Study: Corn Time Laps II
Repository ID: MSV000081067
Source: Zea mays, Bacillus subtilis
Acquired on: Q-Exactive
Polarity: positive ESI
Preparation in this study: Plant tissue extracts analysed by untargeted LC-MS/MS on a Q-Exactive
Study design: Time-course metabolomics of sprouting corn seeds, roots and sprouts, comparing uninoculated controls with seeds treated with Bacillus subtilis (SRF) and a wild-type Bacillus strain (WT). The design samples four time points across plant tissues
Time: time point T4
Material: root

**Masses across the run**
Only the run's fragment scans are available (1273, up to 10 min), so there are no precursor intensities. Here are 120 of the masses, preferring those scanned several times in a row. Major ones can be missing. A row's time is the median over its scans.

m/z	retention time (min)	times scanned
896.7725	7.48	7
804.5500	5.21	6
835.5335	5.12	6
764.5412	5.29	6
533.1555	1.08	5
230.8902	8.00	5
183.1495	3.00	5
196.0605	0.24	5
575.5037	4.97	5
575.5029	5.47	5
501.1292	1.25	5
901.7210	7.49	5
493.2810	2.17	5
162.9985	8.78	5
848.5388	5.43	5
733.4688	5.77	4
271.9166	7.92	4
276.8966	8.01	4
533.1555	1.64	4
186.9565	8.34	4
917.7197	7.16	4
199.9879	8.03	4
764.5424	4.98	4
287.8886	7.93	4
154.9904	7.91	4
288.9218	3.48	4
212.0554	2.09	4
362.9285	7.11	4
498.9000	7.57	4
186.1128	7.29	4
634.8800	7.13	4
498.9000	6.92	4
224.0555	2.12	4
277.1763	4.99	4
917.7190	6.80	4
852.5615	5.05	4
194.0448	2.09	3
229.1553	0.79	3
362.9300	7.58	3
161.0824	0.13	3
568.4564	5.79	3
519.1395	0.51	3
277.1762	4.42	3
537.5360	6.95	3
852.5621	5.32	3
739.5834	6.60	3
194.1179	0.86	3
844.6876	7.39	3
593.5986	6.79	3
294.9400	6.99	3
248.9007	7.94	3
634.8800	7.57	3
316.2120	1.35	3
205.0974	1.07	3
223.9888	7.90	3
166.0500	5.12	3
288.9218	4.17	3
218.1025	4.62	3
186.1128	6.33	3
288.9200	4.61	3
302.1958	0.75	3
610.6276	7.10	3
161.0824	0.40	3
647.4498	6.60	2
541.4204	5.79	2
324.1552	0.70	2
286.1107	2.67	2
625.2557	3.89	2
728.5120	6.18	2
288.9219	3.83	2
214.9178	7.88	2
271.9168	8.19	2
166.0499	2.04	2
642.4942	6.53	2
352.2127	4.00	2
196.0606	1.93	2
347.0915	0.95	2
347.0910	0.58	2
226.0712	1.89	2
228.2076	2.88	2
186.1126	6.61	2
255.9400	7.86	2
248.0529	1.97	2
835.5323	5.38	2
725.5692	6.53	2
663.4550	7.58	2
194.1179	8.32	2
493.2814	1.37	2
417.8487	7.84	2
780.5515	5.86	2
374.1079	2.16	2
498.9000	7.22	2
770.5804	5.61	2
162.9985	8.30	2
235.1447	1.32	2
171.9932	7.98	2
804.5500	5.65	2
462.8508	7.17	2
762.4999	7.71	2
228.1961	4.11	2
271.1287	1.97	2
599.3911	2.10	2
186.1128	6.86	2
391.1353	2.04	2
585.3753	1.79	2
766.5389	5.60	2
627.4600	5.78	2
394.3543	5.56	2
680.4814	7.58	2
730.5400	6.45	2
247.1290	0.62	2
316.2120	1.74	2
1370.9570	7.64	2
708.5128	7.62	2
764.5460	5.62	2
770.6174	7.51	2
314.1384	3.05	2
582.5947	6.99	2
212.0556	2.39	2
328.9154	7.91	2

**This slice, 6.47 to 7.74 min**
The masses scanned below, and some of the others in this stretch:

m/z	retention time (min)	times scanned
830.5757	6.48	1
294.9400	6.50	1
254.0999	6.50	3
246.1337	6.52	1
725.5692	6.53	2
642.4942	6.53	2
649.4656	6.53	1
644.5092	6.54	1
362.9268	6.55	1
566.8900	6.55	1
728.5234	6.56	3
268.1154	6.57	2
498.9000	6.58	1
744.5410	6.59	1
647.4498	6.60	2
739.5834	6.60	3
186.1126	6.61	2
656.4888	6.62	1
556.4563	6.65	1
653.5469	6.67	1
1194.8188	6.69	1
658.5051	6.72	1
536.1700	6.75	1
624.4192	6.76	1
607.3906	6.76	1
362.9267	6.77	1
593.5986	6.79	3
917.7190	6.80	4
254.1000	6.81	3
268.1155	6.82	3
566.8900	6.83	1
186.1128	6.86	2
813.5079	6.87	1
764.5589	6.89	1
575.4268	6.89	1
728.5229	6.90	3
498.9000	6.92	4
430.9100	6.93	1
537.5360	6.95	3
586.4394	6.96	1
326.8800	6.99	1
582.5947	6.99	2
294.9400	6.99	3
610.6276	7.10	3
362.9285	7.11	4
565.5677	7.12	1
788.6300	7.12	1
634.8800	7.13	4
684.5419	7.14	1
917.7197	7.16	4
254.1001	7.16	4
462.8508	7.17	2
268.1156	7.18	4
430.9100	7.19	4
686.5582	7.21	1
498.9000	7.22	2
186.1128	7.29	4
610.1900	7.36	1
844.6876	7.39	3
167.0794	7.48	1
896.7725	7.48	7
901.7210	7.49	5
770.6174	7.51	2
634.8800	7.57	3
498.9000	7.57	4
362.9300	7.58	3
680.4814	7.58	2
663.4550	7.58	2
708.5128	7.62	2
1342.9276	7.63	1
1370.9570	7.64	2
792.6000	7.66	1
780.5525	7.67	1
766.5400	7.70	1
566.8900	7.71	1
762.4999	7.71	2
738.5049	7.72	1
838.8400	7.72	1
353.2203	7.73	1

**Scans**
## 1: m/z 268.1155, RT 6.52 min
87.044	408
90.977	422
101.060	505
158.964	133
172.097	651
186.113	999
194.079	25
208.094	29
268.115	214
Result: Ion C11H19NNaO5+, likely [M+Na]+ of C11H19NO5; structure open. Another ion of the same compound would help confirm this.
Peaks:
  268.115 = C11H19NNaO5+ (precursor)
  186.113 = C9H16NO3+ (loss of C2H3NaO2)
  172.097 = C8H14NO3+ (loss of C3H5NaO2)
  101.060 = C5H9O2+ (loss of C6H10NNaO3)
  87.044 = C4H7O2+ (loss of C7H12NNaO3)

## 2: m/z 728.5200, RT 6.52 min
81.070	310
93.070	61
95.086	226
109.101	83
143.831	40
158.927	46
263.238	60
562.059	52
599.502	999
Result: [M+NH4]+ of C40H71O8P; probably CCCCCC=CCC=CCCCCCCCC(=O)OCC(COP(=O)(O)OC)OC(=O)CCCCCCCC=CCC=CCCCCC or a near isomer.
Peaks:
  599.502 = C39H67O4+
  263.238 = C18H31O+
  109.101 = C8H13+
  95.086 = C7H11+
  93.070 = C7H9+
  81.070 = C6H9+

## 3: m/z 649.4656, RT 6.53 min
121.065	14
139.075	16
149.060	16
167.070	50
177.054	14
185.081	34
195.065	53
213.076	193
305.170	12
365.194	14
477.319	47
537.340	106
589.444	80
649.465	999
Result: Ion C36H66NaO8+, likely [M+Na]+ of C36H66O8; structure open. Class: Carboxylic acids and derivatives.
Peaks:
  649.465 = C36H66NaO8+ (precursor)
  589.444 = C34H62NaO6+ (loss of C2H4O2)
  537.340 = C28H50NaO8+ (loss of C8H16)
  477.319 = C26H46NaO6+ (loss of C10H20O2)
  365.194 = C18H30NaO6+
  213.076 = C10H13O5+
  195.065 = C10H11O4+
  185.081 = C9H13O4+
  177.054 = C10H9O3+
  167.070 = C9H11O3+
  149.060 = C9H9O2+
  139.075 = C8H11O2+
  121.065 = C8H9O+

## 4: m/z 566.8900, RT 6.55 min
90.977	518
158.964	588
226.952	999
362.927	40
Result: Reads as salt cluster ion.

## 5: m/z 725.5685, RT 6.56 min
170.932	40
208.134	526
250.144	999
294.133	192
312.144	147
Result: Formula candidates: C41H77N2O8+, score 0.59. If C41H77N2O8+: peaks explained: 312.144 C15H22NO6+, 294.133 C15H20NO5+, 250.144 C14H20NO3+, 208.134 C12H18NO2+.

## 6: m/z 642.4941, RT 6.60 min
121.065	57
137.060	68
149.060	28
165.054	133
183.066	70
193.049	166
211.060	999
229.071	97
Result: Tentatively 4,6-bis(tridecoxycarbonyl)cyclohexane-1,3-dicarboxylic acid, CCCCCCCCCCCCCOC(=O)C1CC(C(=O)OCCCCCCCCCCCCC)C(C(=O)O)CC1C(=O)O or a related isomer (C36H64O8, [M+NH4]+). Class: Carboxylic acids and derivatives.
Peaks:
  229.071 = C10H13O6+
  211.060 = C10H11O5+
  193.049 = C10H9O4+
  183.066 = C9H11O4+
  165.054 = C9H9O3+
  137.060 = C8H9O2+
  121.065 = C8H9O+

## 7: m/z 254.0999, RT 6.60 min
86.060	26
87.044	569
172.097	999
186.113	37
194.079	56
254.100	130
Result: [M+Na]+ of C10H17NO5; best candidate, uncertain: 2-[acetyl(2-acetyloxyethyl)amino]ethyl acetate, CC(=O)OCCN(CCOC(C)=O)C(C)=O. Class: Carboxylic acids and derivatives.
Peaks:
  254.100 = C10H17NNaO5+ (precursor)
  194.079 = C8H13NNaO3+ (loss of C2H4O2)
  172.097 = C8H14NO3+ (loss of C2H3NaO2)
  87.044 = C4H7O2+ (loss of C6H10NNaO3)
Candidates for C10H17NO5 [M+Na]+, with the chance of each:
  2-[acetyl(2-acetyloxyethyl)amino]ethyl acetate, CC(=O)OCCN(CCOC(C)=O)C(C)=O: 0.65
  not listed: 0.35

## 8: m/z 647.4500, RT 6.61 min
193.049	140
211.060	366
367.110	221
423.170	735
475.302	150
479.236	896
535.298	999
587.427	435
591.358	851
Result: Appears at about the same time as scan 6, and together they fit one molecule, C36H64O8, as [M+NH4]+ there and [M+Na]+ here. So this ion is probably C36H64NaO8+.

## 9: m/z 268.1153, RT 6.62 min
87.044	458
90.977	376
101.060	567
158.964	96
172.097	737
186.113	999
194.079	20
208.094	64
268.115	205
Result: Ion formula probably C11H19NNaO5+. Another ion of the same compound would help confirm this.
Peaks:
  268.115 = C11H19NNaO5+ (precursor)
  208.094 = C9H15NNaO3+ (loss of C2H4O2)
  186.113 = C9H16NO3+ (loss of C2H3NaO2)
  172.097 = C8H14NO3+ (loss of C3H5NaO2)
  101.060 = C5H9O2+ (loss of C6H10NNaO3)
  87.044 = C4H7O2+ (loss of C7H12NNaO3)

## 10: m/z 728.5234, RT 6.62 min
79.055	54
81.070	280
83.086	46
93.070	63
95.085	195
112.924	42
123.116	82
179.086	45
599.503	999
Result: [M+NH4]+ of C40H71O8P; probably CCCCCC=CCC=CCCCCCCCC(=O)OCC(COP(=O)(O)OC)OC(=O)CCCCCCCC=CCC=CCCCCC or a near isomer.
Peaks:
  599.503 = C39H67O4+
  179.086 = C14H11+
  123.116 = C9H15+
  95.085 = C7H11+
  93.070 = C7H9+
  83.086 = C6H11+
  81.070 = C6H9+
  79.055 = C6H7+

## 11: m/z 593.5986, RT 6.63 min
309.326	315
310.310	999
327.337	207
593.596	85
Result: [M+H]+ of C38H76N2O2; probably CCCCCCCCCCCCCCCCCC(=O)NCCNC(=O)CCCCCCCCCCCCCCCCC or a near isomer. Class: Fatty Acyls.
Peaks:
  593.596 = C38H77N2O2+ (precursor)
  327.337 = C20H43N2O+
  310.310 = C20H40NO+
  309.326 = C20H41N2+

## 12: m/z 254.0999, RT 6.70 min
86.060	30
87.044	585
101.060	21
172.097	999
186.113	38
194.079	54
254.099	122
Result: [M+Na]+ of C10H17NO5; best candidate, uncertain: 2-[acetyl(2-acetyloxyethyl)amino]ethyl acetate, CC(=O)OCCN(CCOC(C)=O)C(C)=O. Class: Carboxylic acids and derivatives.
Peaks:
  254.099 = C10H17NNaO5+ (precursor)
  194.079 = C8H13NNaO3+ (loss of C2H4O2)
  172.097 = C8H14NO3+ (loss of C2H3NaO2)
  87.044 = C4H7O2+ (loss of C6H10NNaO3)
Candidates for C10H17NO5 [M+Na]+, with the chance of each:
  2-[acetyl(2-acetyloxyethyl)amino]ethyl acetate, CC(=O)OCCN(CCOC(C)=O)C(C)=O: 0.65
  not listed: 0.35

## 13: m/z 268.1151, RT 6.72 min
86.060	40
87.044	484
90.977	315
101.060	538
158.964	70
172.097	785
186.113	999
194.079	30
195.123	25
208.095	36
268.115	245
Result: Ion formula probably C11H19NNaO5+. Another ion of the same compound would help confirm this.
Peaks:
  268.115 = C11H19NNaO5+ (precursor)
  186.113 = C9H16NO3+ (loss of C2H3NaO2)
  172.097 = C8H14NO3+ (loss of C3H5NaO2)
  101.060 = C5H9O2+ (loss of C6H10NNaO3)
  87.044 = C4H7O2+ (loss of C7H12NNaO3)
  86.060 = C4H8NO+ (loss of C7H11NaO4)

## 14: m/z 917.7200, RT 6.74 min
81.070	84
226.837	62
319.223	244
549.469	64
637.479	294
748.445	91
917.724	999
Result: Ion formula probably C57H98NaO7+.
Peaks:
  917.724 = C57H98NaO7+ (precursor)
  637.479 = C39H66NaO5+
  549.469 = C38H61O2+
  319.223 = C18H32NaO3+
  81.070 = C6H9+

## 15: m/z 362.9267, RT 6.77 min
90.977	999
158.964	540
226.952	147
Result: Reads as salt cluster ion.

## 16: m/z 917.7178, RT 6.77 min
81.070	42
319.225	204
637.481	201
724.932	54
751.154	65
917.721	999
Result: Ion formula probably C57H98NaO7+.
Peaks:
  917.721 = C57H98NaO7+ (precursor)
  319.225 = C18H32NaO3+
  81.070 = C6H9+

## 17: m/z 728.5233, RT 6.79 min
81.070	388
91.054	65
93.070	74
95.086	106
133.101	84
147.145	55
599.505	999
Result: Tentatively CCCCCC=CCC=CCCCCCCCC(=O)OCC(COP(=O)(O)OC)OC(=O)CCCCCCCC=CCC=CCCCCC or a related isomer (C40H71O8P, [M+NH4]+). This scan alone may not settle the call.
Peaks:
  599.505 = C39H67O4+
  133.101 = C10H13+
  95.086 = C7H11+
  93.070 = C7H9+
  91.054 = C7H7+
  81.070 = C6H9+

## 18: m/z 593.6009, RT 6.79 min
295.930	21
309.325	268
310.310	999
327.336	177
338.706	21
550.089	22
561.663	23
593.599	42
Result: [M+H]+ of C38H76N2O2; probably CCCCCCCCCCCCCCCCCC(=O)NCCNC(=O)CCCCCCCCCCCCCCCCC or a near isomer. Class: Fatty Acyls.
Peaks:
  593.599 = C38H77N2O2+ (precursor)
  327.336 = C20H43N2O+
  310.310 = C20H40NO+
  309.325 = C20H41N2+

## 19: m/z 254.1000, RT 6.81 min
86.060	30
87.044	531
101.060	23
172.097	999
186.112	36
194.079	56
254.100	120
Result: [M+Na]+ of C10H17NO5; best candidate, uncertain: 2-[acetyl(2-acetyloxyethyl)amino]ethyl acetate, CC(=O)OCCN(CCOC(C)=O)C(C)=O. Class: Carboxylic acids and derivatives.
Peaks:
  254.100 = C10H17NNaO5+ (precursor)
  194.079 = C8H13NNaO3+ (loss of C2H4O2)
  172.097 = C8H14NO3+ (loss of C2H3NaO2)
  87.044 = C4H7O2+ (loss of C6H10NNaO3)
Candidates for C10H17NO5 [M+Na]+, with the chance of each:
  2-[acetyl(2-acetyloxyethyl)amino]ethyl acetate, CC(=O)OCCN(CCOC(C)=O)C(C)=O: 0.65
  not listed: 0.35

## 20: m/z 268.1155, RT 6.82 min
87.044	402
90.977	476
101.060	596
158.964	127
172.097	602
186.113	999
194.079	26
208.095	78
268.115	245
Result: Ion C11H19NNaO5+, likely [M+Na]+ of C11H19NO5; structure open. Class: Carboxylic acids and derivatives. Another ion of the same compound would help confirm this.
Peaks:
  268.115 = C11H19NNaO5+ (precursor)
  208.095 = C9H15NNaO3+ (loss of C2H4O2)
  186.113 = C9H16NO3+ (loss of C2H3NaO2)
  172.097 = C8H14NO3+ (loss of C3H5NaO2)
  101.060 = C5H9O2+ (loss of C6H10NNaO3)
  87.044 = C4H7O2+ (loss of C7H12NNaO3)

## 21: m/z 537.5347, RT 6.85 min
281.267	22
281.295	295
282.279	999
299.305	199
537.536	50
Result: [M+H]+ of C34H68N2O2; probably N-[2-(hexadecanoylamino)ethyl]hexadecanamide, CCCCCCCCCCCCCCCC(=O)NCCNC(=O)CCCCCCCCCCCCCCC or a near isomer. Class: Fatty Acyls.
Peaks:
  537.536 = C34H69N2O2+ (precursor)
  299.305 = C18H39N2O+
  282.279 = C18H36NO+
  281.295 = C18H37N2+

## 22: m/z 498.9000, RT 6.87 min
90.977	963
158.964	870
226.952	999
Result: Reads as salt cluster ion.

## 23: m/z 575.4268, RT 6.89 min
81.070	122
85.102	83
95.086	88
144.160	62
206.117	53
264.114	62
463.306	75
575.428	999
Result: Ion formula probably C33H60NaO6+. Another ion of the same compound would help confirm this.
Peaks:
  575.428 = C33H60NaO6+ (precursor)
  95.086 = C7H11+
  85.102 = C6H13+
  81.070 = C6H9+

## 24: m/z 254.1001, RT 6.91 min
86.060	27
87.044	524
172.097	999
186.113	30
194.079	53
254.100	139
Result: [M+Na]+ of C10H17NO5; best candidate, uncertain: 2-[acetyl(2-acetyloxyethyl)amino]ethyl acetate, CC(=O)OCCN(CCOC(C)=O)C(C)=O. Class: Carboxylic acids and derivatives.
Peaks:
  254.100 = C10H17NNaO5+ (precursor)
  194.079 = C8H13NNaO3+ (loss of C2H4O2)
  172.097 = C8H14NO3+ (loss of C2H3NaO2)
  87.044 = C4H7O2+ (loss of C6H10NNaO3)
Candidates for C10H17NO5 [M+Na]+, with the chance of each:
  2-[acetyl(2-acetyloxyethyl)amino]ethyl acetate, CC(=O)OCCN(CCOC(C)=O)C(C)=O: 0.65
  not listed: 0.35

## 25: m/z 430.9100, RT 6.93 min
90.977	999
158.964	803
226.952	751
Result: Reads as salt cluster ion.

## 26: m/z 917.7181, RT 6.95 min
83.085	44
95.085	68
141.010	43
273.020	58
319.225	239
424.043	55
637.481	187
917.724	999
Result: Ion formula probably C57H98NaO7+.
Peaks:
  917.724 = C57H98NaO7+ (precursor)
  319.225 = C18H32NaO3+
  95.085 = C7H11+
  83.085 = C6H11+

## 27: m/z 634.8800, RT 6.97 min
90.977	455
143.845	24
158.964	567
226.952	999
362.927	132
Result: Reads as salt cluster ion.

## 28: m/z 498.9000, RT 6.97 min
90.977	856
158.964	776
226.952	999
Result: Reads as salt cluster ion.

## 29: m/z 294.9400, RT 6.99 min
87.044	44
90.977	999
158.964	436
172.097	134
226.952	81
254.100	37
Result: Reads as salt cluster ion.

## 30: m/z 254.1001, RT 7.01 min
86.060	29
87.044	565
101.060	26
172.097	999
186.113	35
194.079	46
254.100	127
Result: [M+Na]+ of C10H17NO5; best candidate, uncertain: 2-[acetyl(2-acetyloxyethyl)amino]ethyl acetate, CC(=O)OCCN(CCOC(C)=O)C(C)=O. Class: Carboxylic acids and derivatives.
Peaks:
  254.100 = C10H17NNaO5+ (precursor)
  194.079 = C8H13NNaO3+ (loss of C2H4O2)
  172.097 = C8H14NO3+ (loss of C2H3NaO2)
  87.044 = C4H7O2+ (loss of C6H10NNaO3)
Candidates for C10H17NO5 [M+Na]+, with the chance of each:
  2-[acetyl(2-acetyloxyethyl)amino]ethyl acetate, CC(=O)OCCN(CCOC(C)=O)C(C)=O: 0.65
  not listed: 0.35

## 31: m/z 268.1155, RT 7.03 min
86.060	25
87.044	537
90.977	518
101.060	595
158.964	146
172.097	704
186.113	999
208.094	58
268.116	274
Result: Ion C11H19NNaO5+, likely [M+Na]+ of C11H19NO5; structure open. Class: Carboxylic acids and derivatives. Another ion of the same compound would help confirm this.
Peaks:
  268.116 = C11H19NNaO5+ (precursor)
  208.094 = C9H15NNaO3+ (loss of C2H4O2)
  186.113 = C9H16NO3+ (loss of C2H3NaO2)
  172.097 = C8H14NO3+ (loss of C3H5NaO2)
  101.060 = C5H9O2+ (loss of C6H10NNaO3)
  87.044 = C4H7O2+ (loss of C7H12NNaO3)

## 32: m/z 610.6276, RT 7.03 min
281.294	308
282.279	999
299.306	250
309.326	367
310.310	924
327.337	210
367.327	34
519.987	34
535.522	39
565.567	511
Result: Ion formula probably C38H80N3O2+. Another ion of the same compound would help confirm this.
Peaks:
  565.567 = C36H73N2O2+ (loss of C2H7N)
  327.337 = C20H43N2O+
  310.310 = C20H40NO+
  309.326 = C20H41N2+
  299.306 = C18H39N2O+
  282.279 = C18H36NO+
  281.294 = C18H37N2+

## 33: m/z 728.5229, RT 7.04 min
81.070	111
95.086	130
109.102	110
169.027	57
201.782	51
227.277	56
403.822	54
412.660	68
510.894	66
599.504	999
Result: Tentatively CCCCCC=CCC=CCCCCCCCC(=O)OCC(COP(=O)(O)OC)OC(=O)CCCCCCCC=CCC=CCCCCC or a related isomer (C40H71O8P, [M+NH4]+). This scan alone may not settle the call.
Peaks:
  599.504 = C39H67O4+
  169.027 = C4H10O5P+
  109.102 = C8H13+
  95.086 = C7H11+
  81.070 = C6H9+

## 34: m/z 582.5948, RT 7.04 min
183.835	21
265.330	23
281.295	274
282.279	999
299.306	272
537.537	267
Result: Tentatively N-[2-(hexadecanoylamino)ethyl]octadecanamide, CCCCCCCCCCCCCCCCCC(=O)NCCNC(=O)CCCCCCCCCCCCCCC or a related isomer (C36H72N2O2, [M+NH4]+).
Peaks:
  537.537 = C34H69N2O2+ (loss of C2H7N)
  299.306 = C18H39N2O+
  282.279 = C18H36NO+
  281.295 = C18H37N2+

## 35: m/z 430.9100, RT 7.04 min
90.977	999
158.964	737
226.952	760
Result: Reads as salt cluster ion.

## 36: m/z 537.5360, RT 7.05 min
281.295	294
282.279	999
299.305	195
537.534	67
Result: [M+H]+ of C34H68N2O2; probably N-[2-(hexadecanoylamino)ethyl]hexadecanamide, CCCCCCCCCCCCCCCC(=O)NCCNC(=O)CCCCCCCCCCCCCCC or a near isomer. Class: Fatty Acyls.
Peaks:
  537.534 = C34H69N2O2+ (precursor)
  299.305 = C18H39N2O+
  282.279 = C18H36NO+
  281.295 = C18H37N2+

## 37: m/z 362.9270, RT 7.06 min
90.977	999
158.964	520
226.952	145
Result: Reads as salt cluster ion.

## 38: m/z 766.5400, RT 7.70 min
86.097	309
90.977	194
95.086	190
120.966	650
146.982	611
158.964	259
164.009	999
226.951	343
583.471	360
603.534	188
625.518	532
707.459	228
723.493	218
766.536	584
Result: Ion formula probably C43H77NO8P+.

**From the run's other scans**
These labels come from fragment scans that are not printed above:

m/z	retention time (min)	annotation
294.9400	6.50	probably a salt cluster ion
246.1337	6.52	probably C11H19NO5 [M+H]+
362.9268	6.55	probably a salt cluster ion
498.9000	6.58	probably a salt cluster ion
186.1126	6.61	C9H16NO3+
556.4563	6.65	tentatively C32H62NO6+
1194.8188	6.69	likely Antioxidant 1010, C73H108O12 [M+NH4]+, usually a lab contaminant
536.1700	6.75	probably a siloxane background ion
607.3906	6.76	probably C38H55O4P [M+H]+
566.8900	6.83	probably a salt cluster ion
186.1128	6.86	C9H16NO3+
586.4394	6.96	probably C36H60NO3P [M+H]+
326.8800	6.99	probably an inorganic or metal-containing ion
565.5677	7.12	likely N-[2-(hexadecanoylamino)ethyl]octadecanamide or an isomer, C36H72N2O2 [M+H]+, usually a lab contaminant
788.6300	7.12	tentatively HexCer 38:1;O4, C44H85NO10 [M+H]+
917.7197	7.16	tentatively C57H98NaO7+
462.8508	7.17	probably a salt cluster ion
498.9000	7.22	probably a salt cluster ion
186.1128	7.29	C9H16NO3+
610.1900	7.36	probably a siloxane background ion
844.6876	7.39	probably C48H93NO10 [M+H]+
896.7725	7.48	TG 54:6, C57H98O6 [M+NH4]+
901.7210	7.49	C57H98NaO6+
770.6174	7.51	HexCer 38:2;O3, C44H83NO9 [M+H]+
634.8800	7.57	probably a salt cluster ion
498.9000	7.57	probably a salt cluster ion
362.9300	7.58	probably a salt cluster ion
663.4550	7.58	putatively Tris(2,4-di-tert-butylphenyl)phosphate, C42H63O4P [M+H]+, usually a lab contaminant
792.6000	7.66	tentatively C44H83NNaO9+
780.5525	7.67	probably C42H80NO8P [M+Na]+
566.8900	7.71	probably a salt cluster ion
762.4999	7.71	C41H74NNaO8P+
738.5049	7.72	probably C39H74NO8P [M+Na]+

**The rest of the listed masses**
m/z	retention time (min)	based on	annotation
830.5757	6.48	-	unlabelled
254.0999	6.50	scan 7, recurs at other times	tentatively 2-[acetyl(2-acetyloxyethyl)amino]ethyl acetate, C10H17NO5 [M+Na]+, usually a lab contaminant (perhaps background, or a peak's tail)
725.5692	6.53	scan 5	unlabelled
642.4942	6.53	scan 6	tentatively 4,6-bis(tridecoxycarbonyl)cyclohexane-1,3-dicarboxylic acid or an isomer, C36H64O8 [M+NH4]+, usually a lab contaminant
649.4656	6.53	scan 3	probably C36H66O8 [M+Na]+
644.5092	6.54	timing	probably [M+NH4]+ of the molecule that gives 649.4656 (C36H66O8)
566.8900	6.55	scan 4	probably a salt cluster ion
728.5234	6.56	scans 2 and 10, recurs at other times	likely CCCCCC=CCC=CCCCCCCCC(=O)OCC(COP(=O)(O)OC)OC(=O)CCCCCCCC=CCC=CCCCCC or an isomer, C40H71O8P [M+NH4]+ (perhaps background, or a peak's tail)
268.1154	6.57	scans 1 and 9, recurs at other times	probably C11H19NO5 [M+Na]+ (perhaps background, or a peak's tail)
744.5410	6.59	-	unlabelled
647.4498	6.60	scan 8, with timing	probably [M+Na]+ of the molecule that gives 642.4942 (C36H64O8), usually a lab contaminant
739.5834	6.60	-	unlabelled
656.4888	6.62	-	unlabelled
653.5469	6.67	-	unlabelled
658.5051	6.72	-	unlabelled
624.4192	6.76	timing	probably [M+NH4]+ of the molecule that gives 607.3906 (C38H55O4P)
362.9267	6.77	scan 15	probably a salt cluster ion
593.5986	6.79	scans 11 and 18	likely CCCCCCCCCCCCCCCCCC(=O)NCCNC(=O)CCCCCCCCCCCCCCCCC or an isomer, C38H76N2O2 [M+H]+, usually a lab contaminant
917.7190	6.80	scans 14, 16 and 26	tentatively C57H98NaO7+
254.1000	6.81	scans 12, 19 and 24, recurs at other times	tentatively 2-[acetyl(2-acetyloxyethyl)amino]ethyl acetate, C10H17NO5 [M+Na]+, usually a lab contaminant (perhaps background, or a peak's tail)
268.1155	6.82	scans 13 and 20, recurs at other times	probably C11H19NO5 [M+Na]+ (perhaps background, or a peak's tail)
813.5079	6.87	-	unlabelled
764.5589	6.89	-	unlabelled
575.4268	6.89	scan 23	tentatively C33H60NaO6+
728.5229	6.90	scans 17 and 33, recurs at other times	tentatively CCCCCC=CCC=CCCCCCCCC(=O)OCC(COP(=O)(O)OC)OC(=O)CCCCCCCC=CCC=CCCCCC or an isomer, C40H71O8P [M+NH4]+ (perhaps background, or a peak's tail)
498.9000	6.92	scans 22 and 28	probably a salt cluster ion
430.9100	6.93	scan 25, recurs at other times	probably a salt cluster ion (perhaps background, or a peak's tail)
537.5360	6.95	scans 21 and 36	likely N-[2-(hexadecanoylamino)ethyl]hexadecanamide or an isomer, C34H68N2O2 [M+H]+, usually a lab contaminant
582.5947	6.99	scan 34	tentatively N-[2-(hexadecanoylamino)ethyl]octadecanamide or an isomer, C36H72N2O2 [M+NH4]+, usually a lab contaminant
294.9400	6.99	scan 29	probably a salt cluster ion
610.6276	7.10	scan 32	tentatively C38H80N3O2+
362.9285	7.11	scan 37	probably a salt cluster ion
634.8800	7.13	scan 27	probably a salt cluster ion
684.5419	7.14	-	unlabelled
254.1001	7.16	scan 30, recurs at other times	tentatively 2-[acetyl(2-acetyloxyethyl)amino]ethyl acetate, C10H17NO5 [M+Na]+, usually a lab contaminant (perhaps background, or a peak's tail)
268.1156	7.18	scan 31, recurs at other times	probably C11H19NO5 [M+Na]+ (perhaps background, or a peak's tail)
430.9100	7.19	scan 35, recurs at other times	probably a salt cluster ion (perhaps background, or a peak's tail)
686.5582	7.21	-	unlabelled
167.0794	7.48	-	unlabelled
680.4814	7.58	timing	probably [M+NH4]+ of the molecule that gives 663.4550 (putatively Tris(2,4-di-tert-butylphenyl)phosphate), usually a lab contaminant
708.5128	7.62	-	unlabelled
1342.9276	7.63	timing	probably [2M+NH4]+ of the molecule that gives 663.4550 (putatively Tris(2,4-di-tert-butylphenyl)phosphate), usually a lab contaminant
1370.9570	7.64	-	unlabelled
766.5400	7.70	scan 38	tentatively C43H77NO8P+
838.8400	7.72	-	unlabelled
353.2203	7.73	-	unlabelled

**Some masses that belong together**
- At 6.53 min, 2 masses probably come from one molecule, tentatively 4,6-bis(tridecoxycarbonyl)cyclohexane-1,3-dicarboxylic acid or an isomer (C36H64O8), usually a lab contaminant: 642.4942 [M+NH4]+ and 647.4498 [M+Na]+.
- At 6.53 min, 2 masses probably come from one molecule, C36H66O8: 649.4656 [M+Na]+ and 644.5092 [M+NH4]+.
- At 6.76 min, 2 masses probably come from one molecule, C38H55O4P: 607.3906 [M+H]+ and 624.4192 [M+NH4]+.
- At 7.58 min, 3 masses probably come from one molecule, putatively Tris(2,4-di-tert-butylphenyl)phosphate (C42H63O4P), usually a lab contaminant: 663.4550 [M+H]+, 680.4814 [M+NH4]+ and 1342.9276 [2M+NH4]+.